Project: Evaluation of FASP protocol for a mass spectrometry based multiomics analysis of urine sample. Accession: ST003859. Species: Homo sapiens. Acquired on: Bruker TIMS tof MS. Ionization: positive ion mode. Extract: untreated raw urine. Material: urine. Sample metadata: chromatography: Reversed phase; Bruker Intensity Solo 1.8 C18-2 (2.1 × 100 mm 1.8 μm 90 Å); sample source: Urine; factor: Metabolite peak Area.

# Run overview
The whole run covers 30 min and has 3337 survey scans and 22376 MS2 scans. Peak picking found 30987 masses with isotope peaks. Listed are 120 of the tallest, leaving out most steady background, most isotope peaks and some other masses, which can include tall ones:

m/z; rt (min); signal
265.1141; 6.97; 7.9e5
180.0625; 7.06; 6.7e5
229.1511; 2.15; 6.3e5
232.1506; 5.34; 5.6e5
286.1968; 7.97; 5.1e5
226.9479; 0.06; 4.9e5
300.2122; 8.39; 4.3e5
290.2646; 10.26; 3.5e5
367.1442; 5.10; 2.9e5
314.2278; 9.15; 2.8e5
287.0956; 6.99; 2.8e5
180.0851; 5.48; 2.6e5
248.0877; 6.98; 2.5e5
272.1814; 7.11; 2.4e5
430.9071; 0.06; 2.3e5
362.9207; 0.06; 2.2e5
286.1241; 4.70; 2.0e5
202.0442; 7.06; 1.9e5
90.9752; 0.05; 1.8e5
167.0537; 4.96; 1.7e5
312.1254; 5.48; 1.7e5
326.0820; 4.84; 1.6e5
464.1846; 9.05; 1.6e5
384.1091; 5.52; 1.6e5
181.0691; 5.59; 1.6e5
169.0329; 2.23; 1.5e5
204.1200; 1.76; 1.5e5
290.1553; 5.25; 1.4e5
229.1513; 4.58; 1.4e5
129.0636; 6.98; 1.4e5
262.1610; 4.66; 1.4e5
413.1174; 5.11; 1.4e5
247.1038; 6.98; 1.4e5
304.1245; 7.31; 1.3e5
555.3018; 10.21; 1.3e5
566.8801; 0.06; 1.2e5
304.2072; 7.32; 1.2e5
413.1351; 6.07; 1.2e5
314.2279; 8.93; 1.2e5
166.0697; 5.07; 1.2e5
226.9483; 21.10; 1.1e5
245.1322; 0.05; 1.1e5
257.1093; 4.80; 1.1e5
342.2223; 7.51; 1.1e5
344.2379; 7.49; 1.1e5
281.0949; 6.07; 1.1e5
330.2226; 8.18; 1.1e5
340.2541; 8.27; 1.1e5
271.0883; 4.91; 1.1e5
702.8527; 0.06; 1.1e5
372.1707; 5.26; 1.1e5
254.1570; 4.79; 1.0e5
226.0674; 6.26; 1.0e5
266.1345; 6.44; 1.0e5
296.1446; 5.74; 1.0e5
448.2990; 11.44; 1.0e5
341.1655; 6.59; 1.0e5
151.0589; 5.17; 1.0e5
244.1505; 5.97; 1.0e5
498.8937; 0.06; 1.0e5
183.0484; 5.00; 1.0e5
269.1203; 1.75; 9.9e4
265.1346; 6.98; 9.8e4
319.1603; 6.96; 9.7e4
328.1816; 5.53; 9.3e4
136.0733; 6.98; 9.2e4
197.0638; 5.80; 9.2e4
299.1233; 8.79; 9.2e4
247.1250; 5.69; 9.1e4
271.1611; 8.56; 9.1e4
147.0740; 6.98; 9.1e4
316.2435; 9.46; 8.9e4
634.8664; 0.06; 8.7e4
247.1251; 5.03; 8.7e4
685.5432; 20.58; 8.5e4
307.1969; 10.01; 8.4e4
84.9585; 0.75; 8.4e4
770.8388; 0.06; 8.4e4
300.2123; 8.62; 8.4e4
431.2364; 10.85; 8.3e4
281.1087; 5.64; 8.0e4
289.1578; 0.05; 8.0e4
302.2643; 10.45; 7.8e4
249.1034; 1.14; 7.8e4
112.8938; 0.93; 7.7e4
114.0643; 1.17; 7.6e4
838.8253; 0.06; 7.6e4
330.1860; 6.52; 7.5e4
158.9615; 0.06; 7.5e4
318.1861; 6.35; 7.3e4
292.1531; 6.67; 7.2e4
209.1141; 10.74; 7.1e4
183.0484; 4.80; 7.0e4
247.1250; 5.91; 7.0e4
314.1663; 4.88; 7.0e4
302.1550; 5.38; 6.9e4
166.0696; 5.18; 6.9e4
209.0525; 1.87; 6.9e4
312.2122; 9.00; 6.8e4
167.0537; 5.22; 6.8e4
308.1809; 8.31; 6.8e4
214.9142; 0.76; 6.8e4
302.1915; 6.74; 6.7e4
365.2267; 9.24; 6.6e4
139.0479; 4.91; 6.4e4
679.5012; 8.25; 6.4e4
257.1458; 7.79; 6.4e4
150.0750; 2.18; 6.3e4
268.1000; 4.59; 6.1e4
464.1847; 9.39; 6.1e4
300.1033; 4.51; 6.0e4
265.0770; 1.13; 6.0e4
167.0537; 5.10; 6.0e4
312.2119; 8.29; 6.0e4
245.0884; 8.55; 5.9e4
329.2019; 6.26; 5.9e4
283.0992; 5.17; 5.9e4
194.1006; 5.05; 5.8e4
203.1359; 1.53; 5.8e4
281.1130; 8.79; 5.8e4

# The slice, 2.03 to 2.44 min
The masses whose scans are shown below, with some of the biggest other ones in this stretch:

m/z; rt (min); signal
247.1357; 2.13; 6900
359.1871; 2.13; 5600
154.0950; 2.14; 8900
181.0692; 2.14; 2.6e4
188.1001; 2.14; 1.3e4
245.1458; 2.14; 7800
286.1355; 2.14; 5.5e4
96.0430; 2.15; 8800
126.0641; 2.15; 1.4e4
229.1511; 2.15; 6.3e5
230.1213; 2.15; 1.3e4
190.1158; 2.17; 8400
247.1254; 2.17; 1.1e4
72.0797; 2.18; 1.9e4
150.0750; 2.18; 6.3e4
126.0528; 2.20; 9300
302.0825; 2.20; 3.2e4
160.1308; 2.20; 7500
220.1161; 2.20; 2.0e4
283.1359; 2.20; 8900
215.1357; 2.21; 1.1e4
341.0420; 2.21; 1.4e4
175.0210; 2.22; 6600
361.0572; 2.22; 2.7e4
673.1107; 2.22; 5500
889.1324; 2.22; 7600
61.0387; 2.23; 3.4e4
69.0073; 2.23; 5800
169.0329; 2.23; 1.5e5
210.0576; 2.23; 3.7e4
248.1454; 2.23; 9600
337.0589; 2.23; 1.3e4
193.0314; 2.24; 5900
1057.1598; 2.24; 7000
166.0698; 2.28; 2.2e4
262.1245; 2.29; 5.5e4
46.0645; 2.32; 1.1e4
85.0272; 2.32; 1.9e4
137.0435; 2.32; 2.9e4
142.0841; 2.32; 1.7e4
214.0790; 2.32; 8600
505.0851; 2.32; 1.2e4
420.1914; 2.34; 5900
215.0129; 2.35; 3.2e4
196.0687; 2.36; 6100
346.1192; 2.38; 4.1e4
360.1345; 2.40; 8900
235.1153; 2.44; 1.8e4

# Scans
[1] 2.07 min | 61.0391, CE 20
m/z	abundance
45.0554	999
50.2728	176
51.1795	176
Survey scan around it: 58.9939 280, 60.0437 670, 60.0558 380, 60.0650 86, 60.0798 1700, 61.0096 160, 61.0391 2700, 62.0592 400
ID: Tentative composition CH5N2O+. This scan alone may not settle the call. Much of the strong signal is not assigned to this ion.

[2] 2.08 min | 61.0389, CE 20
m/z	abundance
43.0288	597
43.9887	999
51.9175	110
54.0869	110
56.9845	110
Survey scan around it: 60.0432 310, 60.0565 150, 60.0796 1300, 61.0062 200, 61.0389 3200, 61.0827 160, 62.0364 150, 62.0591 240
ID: Tentative composition CH5N2O+. Much of the strong signal is not assigned to this ion.

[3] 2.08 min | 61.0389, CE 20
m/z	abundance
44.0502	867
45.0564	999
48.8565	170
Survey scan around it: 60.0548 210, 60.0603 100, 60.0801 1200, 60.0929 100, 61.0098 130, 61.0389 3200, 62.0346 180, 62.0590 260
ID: Tentative composition CH5N2O+. This scan alone may not settle the call. Much of the strong signal is not assigned to this ion.

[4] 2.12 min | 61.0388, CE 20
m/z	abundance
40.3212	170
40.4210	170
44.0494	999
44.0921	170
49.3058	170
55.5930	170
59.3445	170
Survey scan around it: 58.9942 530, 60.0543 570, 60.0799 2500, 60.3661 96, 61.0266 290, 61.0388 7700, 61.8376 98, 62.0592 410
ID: Ion formula CH5N2O+; adduct and structure open. This scan alone may not settle the call. Much of the strong signal is not assigned to this ion.

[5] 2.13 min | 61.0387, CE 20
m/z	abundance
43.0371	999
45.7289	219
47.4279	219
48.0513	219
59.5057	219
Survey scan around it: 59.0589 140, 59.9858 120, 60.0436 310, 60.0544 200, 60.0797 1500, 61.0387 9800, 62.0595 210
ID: Ion formula CH5N2O+; adduct and structure open. This scan alone may not settle the call. Much of the strong signal is not assigned to this ion.

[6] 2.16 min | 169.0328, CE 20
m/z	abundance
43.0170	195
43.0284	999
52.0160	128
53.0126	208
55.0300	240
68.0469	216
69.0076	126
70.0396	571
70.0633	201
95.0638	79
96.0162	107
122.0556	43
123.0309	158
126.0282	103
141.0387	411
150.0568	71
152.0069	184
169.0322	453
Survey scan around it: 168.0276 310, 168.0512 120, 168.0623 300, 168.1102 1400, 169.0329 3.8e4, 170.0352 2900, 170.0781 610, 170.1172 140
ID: Ion formula C5H5N4O3+; adduct and structure open.
Annotated peaks: 141.0387 C4H5N4O2+ loss of CO; 126.0282 C4H4N3O2+ loss of HNCO; 123.0309 C4H3N4O+ loss of CH2O2; 69.0076 C2HN2O+; 55.0300 C2H3N2+; 53.0126 C2HN2+; 52.0160 C3H2N+; 43.0170 C2H3O+

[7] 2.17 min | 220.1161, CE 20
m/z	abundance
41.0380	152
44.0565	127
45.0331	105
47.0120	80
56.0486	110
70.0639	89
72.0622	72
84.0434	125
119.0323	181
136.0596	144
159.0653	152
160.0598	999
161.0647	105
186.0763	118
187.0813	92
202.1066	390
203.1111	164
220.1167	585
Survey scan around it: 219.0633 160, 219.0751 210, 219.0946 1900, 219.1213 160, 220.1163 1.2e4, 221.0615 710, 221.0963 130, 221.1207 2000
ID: C10H14N5O+; most likely C10H13N5O as [M+H]+. No structure assigned.
Annotated peaks: 220.1167 C10H14N5O+ precursor; 202.1066 C10H12N5+ loss of H2O; 186.0763 C9H8N5+; 160.0598 C7H6N5+ loss of C3H8O; 159.0653 C8H7N4+ loss of C2H7NO; 136.0596 C5H6N5+ loss of C5H8O; 84.0434 C4H6NO+; 70.0639 C4H8N+; 56.0486 C3H6N+; 45.0331 C2H5O+; 41.0380 C3H5+
Candidates for C10H13N5O [M+H]+, with the chance of each: Zeatin, CC(=CCNc1nc[nH]c2ncnc1-2)CO: 43%; 1-(6-amino-7H-purin-2-yl)-3-methylbut-2-en-1-ol, CC(C)=CC(O)c1nc(N)c2[nH]cnc2n1: 10%; C=C(C)C(O)CNc1ncnc2nc[nH]c12 (in silico): 4%; CC(C)C1Nc2c3ncnc-3ncn2C1O (in silico): 3%; not listed: 40%

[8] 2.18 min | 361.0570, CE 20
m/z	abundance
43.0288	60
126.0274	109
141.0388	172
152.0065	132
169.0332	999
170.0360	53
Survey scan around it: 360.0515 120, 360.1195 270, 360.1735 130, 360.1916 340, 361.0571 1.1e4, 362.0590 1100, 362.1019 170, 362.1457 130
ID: Candidate ion formulas, none certain: C15H13N4O5S+, score 0.19. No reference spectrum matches.

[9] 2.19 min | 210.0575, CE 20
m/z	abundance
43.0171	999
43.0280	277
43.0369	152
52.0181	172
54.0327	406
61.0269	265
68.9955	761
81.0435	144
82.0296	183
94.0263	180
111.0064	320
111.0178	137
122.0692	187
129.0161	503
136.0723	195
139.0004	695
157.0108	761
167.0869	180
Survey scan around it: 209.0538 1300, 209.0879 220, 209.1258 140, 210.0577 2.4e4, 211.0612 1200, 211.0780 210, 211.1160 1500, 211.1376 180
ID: Ion formula C6H12NO7+; adduct and structure open. This scan alone may not settle the call.
Annotated peaks: 157.0108 C6H5O5+ loss of 2 H2O + NH3; 129.0161 C5H5O4+; 111.0064 C5H3O3+; 68.9955 C3HO2+; 61.0269 C2H5O2+; 43.0171 C2H3O+

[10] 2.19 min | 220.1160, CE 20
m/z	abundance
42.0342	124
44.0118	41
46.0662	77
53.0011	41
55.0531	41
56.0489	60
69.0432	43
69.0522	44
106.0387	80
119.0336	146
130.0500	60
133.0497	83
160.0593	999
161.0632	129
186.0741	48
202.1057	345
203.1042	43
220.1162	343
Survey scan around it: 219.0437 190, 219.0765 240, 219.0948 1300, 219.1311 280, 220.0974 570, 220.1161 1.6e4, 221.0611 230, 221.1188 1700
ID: [M+H]+ of C10H13N5O; a weak lead is Zeatin, CC(=CCNc1nc[nH]c2ncnc1-2)CO or something close to it.
Annotated peaks: 220.1162 C10H14N5O+ precursor; 202.1057 C10H12N5+ loss of H2O; 160.0593 C7H6N5+ loss of C3H8O; 133.0497 C6H5N4+ loss of C4H9NO; 119.0336 C5H3N4+; 106.0387 C5H4N3+; 69.0432 C3H5N2+; 56.0489 C3H6N+; 55.0531 C4H7+; 53.0011 C3HO+; 46.0662 C2H8N+; 44.0118 CH2NO+; 42.0342 C2H4N+
Candidates for C10H13N5O [M+H]+, with the chance of each: Zeatin, CC(=CCNc1nc[nH]c2ncnc1-2)CO: 44%; 1-(6-amino-7H-purin-2-yl)-3-methylbut-2-en-1-ol, CC(C)=CC(O)c1nc(N)c2[nH]cnc2n1: 10%; C=C(C)C(O)CNc1ncnc2nc[nH]c12 (in silico): 4%; CC(C)C1Nc2c3ncnc-3ncn2C1O (in silico): 3%; not listed: 39%

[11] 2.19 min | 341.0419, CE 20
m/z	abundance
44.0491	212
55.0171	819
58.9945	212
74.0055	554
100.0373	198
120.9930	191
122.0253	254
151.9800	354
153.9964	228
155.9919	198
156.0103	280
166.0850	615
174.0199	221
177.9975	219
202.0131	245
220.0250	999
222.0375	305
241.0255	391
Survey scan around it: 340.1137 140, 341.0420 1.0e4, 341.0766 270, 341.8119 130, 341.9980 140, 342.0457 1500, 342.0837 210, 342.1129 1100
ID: Tentative composition C10H17N2O7S2+. This scan alone may not settle the call.
Annotated peaks: 241.0255 C9H9N2O4S+; 222.0375 C10H8NO5+; 220.0250 C7H10NO5S+; 174.0199 C6H8NO3S+; 166.0850 C9H12NO2+; 156.0103 C6H6NO2S+; 122.0253 C3H8NO2S+; 100.0373 C4H6NO2+; 74.0055 C2H4NS+; 58.9945 C2H3S+; 55.0171 C3H3O+; 44.0491 C2H6N+
Candidates for C10H16N2O7S2 [M+H]+, with the chance of each: NC(CSSC(C(=O)CCC(=O)O)C(N)C(=O)O)C(=O)O: 28%; not listed: 72%

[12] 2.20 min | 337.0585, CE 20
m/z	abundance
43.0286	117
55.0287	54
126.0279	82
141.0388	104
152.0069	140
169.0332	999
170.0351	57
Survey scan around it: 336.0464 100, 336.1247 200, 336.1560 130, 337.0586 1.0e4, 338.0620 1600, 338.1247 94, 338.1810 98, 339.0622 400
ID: Ion formula C10H9N8O6+; adduct and structure open.
Annotated peaks: 55.0287 C2H3N2+

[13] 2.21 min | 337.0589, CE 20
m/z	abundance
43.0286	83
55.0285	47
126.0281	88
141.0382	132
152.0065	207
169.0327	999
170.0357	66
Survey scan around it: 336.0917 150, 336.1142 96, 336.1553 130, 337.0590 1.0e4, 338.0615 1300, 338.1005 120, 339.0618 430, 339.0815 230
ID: Ion formula C10H9N8O6+; adduct and structure open.

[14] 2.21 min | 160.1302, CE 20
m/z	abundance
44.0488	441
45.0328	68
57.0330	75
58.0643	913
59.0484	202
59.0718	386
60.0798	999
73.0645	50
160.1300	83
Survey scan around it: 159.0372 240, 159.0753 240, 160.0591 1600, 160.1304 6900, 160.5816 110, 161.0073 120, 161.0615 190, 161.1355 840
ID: Ion formula C8H18NO2+; adduct and structure open. Class: Carboxylic acids and derivatives.
Annotated peaks: 73.0645 C4H9O+ loss of C4H9NO; 60.0798 C3H10N+; 59.0484 C3H7O+; 58.0643 C3H8N+; 57.0330 C3H5O+; 45.0328 C2H5O+; 44.0488 C2H6N+

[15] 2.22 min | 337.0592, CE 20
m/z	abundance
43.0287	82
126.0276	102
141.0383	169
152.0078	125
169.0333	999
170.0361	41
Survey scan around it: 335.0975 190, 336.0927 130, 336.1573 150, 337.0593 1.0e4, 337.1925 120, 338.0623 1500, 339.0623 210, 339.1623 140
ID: Ion formula C10H9N8O6+; adduct and structure open.

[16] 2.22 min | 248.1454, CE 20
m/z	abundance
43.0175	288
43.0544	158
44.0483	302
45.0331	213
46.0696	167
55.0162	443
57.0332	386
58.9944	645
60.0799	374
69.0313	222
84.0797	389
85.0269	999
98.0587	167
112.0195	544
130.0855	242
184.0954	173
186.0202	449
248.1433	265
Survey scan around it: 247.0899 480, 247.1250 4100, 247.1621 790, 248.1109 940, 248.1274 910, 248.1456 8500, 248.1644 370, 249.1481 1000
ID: A weak lead: CAR 4:0;O, C11H21NO5, [M+H]+. This scan alone may not settle the call.
Annotated peaks: 184.0954 C9H14NO3+; 130.0855 C6H12NO2+; 98.0587 C5H8NO+; 85.0269 C4H5O2+; 84.0797 C5H10N+; 69.0313 C4H5O+; 60.0799 C3H10N+; 57.0332 C3H5O+; 55.0162 C3H3O+; 45.0331 C2H5O+; 44.0483 C2H6N+; 43.0544 C3H7+; 43.0175 C2H3O+

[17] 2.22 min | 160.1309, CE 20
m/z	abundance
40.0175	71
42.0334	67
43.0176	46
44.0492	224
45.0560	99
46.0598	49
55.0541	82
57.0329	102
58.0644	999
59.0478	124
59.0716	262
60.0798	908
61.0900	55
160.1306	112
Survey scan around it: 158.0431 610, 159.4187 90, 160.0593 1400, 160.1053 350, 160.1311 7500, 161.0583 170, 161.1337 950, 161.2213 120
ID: Ion formula C8H18NO2+; adduct and structure open. Class: Carboxylic acids and derivatives.
Annotated peaks: 160.1306 C8H18NO2+ precursor; 60.0798 C3H10N+; 59.0478 C3H7O+; 58.0644 C3H8N+; 57.0329 C3H5O+; 55.0541 C4H7+; 44.0492 C2H6N+; 43.0176 C2H3O+; 42.0334 C2H4N+; 40.0175 C2H2N+

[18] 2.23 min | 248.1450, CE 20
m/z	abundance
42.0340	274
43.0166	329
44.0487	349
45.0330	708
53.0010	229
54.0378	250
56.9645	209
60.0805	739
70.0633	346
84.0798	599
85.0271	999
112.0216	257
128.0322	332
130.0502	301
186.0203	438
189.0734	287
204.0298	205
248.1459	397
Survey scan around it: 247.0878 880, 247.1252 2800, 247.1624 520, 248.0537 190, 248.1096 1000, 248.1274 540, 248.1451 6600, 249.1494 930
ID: A weak lead: CAR 4:0;O, C11H21NO5, [M+H]+. This scan alone may not settle the call.
Annotated peaks: 248.1459 C11H22NO5+ precursor; 189.0734 C8H13O5+ loss of C3H9N; 130.0502 C5H8NO3+; 128.0322 C5H6NO3+; 112.0216 CH6NO5+; 85.0271 C4H5O2+; 84.0798 C5H10N+; 70.0633 C4H8N+; 60.0805 C3H10N+; 53.0010 C3HO+; 45.0330 C2H5O+; 44.0487 C2H6N+; 43.0166 C2H3O+; 42.0340 C2H4N+

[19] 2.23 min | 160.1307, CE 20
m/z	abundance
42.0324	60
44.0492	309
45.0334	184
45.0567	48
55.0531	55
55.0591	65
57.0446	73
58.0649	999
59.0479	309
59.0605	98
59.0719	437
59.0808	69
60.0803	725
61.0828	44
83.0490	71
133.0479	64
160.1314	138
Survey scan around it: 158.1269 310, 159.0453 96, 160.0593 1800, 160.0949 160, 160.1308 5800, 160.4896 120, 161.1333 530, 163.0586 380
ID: Ion formula C8H18NO2+; adduct and structure open.
Annotated peaks: 160.1314 C8H18NO2+ precursor; 83.0490 C5H7O+; 60.0803 C3H10N+; 59.0479 C3H7O+; 58.0649 C3H8N+; 55.0531 C4H7+; 45.0334 C2H5O+; 44.0492 C2H6N+; 42.0324 C2H4N+

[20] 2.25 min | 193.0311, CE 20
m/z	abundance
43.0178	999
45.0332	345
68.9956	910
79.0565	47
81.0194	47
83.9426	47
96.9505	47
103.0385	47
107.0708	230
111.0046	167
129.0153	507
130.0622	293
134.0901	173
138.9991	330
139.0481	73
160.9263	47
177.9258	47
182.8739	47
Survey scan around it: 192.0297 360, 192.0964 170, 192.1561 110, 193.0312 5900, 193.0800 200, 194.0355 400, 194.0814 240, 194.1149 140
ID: Tentatively Citric acid, O=C(O)CC(O)(CC(=O)O)C(=O)O (C6H8O7, [M+H]+). This scan alone may not settle the call.
Annotated peaks: 103.0385 C4H7O3+ loss of C2H2O4; 68.9956 C3HO2+; 45.0332 C2H5O+; 43.0178 C2H3O+
Candidates for C6H8O7 [M+H]+, with the chance of each: Citric acid, O=C(O)CC(O)(CC(=O)O)C(=O)O: 52%; 2-[(3R)-3,5,5-trihydroxy-2-oxooxolan-3-yl]acetic acid, O=C(O)CC1(O)CC(O)(O)OC1=O: 8%; 2-(dioxiran-3-ylmethyl)-2-hydroxybutanedioic acid, O=C(O)CC(O)(CC1OO1)C(=O)O: 7%; 2-(1-hydroperoxyethenyl)-2-hydroxybutanedioic acid, C=C(OO)C(O)(CC(=O)O)C(=O)O: 4%; not listed: 29%

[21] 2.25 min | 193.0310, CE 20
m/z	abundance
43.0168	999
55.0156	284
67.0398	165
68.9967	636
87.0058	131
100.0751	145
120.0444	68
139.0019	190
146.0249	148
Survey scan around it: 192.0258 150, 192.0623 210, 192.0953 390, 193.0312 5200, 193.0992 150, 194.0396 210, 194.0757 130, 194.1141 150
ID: Tentatively Citric acid, O=C(O)CC(O)(CC(=O)O)C(=O)O (C6H8O7, [M+H]+). Class: Carboxylic acids and derivatives. This scan alone may not settle the call.
Annotated peaks: 87.0058 C3H3O3+; 68.9967 C3HO2+; 43.0168 C2H3O+
Candidates for C6H8O7 [M+H]+, with the chance of each: Citric acid, O=C(O)CC(O)(CC(=O)O)C(=O)O: 65%; 2-(dioxiran-3-ylmethyl)-2-hydroxybutanedioic acid, O=C(O)CC(O)(CC1OO1)C(=O)O: 12%; 2-[(3R)-3,5,5-trihydroxy-2-oxooxolan-3-yl]acetic acid, O=C(O)CC1(O)CC(O)(O)OC1=O: 3%; not listed: 20%

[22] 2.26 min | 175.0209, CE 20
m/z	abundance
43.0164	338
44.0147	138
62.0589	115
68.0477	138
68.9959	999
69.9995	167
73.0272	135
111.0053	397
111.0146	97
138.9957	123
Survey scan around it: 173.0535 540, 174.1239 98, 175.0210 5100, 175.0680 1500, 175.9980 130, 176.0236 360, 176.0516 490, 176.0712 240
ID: Tentative composition C6H7O6+. This scan alone may not settle the call.
Annotated peaks: 111.0053 C5H3O3+ loss of CH2O2 + H2O; 73.0272 C3H5O2+; 68.9959 C3HO2+; 43.0164 C2H3O+

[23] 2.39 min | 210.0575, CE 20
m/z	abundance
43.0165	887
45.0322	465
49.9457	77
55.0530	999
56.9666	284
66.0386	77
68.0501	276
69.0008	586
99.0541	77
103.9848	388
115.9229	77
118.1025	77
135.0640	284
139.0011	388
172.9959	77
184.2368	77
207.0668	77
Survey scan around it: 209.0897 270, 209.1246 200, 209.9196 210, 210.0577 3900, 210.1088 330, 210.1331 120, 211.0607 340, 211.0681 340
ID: Comes out with scan 20, and the two masses fit one molecule, C6H8O7, as [M+H]+ there and [M+NH4]+ here. The ion is then C6H12NO7+.
Annotated peaks: 135.0640 C5H11O4+ loss of CHNO3; 55.0530 C4H7+; 45.0322 C2H5O+; 43.0165 C2H3O+

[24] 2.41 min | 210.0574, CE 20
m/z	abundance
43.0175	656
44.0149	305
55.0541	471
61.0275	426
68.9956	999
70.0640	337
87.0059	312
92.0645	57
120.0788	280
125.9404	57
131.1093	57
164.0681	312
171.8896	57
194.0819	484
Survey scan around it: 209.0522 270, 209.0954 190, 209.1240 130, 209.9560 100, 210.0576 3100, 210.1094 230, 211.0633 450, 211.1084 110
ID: Appears at about the same time as scan 20, and the two masses fit one molecule, C6H8O7, as [M+H]+ there and [M+NH4]+ here. That would make the ion C6H12NO7+.
Annotated peaks: 87.0059 C3H3O3+; 68.9956 C3HO2+; 61.0275 C2H5O2+; 55.0541 C4H7+; 43.0175 C2H3O+

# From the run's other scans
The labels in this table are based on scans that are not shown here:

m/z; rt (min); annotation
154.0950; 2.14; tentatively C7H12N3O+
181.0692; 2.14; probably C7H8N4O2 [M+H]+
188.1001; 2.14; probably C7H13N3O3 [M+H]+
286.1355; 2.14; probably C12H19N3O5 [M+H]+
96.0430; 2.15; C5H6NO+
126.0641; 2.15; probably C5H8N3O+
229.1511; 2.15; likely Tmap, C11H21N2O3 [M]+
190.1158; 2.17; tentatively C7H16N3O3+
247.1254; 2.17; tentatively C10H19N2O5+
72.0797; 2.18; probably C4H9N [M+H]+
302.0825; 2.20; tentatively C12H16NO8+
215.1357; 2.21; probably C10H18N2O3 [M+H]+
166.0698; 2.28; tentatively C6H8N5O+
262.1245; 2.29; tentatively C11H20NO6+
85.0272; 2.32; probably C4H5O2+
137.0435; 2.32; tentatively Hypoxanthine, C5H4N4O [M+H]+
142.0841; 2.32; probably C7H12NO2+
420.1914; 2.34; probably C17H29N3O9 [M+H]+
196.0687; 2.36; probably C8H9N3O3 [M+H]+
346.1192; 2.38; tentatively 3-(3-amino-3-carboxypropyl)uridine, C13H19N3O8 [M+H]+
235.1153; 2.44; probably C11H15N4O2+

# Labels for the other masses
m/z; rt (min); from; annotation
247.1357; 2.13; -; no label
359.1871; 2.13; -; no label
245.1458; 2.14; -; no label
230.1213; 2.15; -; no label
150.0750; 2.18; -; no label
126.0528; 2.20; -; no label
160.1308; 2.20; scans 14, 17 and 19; C8H18NO2+
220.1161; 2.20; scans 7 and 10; tentatively Zeatin or an isomer, C10H13N5O [M+H]+
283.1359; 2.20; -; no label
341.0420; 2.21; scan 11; tentatively C10H17N2O7S2+
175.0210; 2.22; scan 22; tentatively C6H7O6+
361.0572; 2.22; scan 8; no label
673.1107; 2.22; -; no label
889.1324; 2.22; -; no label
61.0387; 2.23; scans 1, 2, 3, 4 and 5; tentatively CH5N2O+ (the spectrum may be mixed)
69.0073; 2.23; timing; probably an in-source fragment of the molecule that gives 169.0329 (C5H5N4O3+)
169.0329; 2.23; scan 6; C5H5N4O3+
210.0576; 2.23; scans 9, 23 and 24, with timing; probably [M+NH4]+ of the molecule that gives 193.0314 (tentatively Citric acid)
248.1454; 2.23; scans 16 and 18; tentatively CAR 4:0;O, C11H21NO5 [M+H]+
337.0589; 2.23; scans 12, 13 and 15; C10H9N8O6+
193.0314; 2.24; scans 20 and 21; tentatively Citric acid, C6H8O7 [M+H]+
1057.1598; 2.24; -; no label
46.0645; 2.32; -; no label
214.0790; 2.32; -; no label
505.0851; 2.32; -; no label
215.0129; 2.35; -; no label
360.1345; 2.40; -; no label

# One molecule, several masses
- At 2.24 min, 2 masses probably come from one molecule, tentatively Citric acid (C6H8O7): 193.0314 [M+H]+ and 210.0576 [M+NH4]+.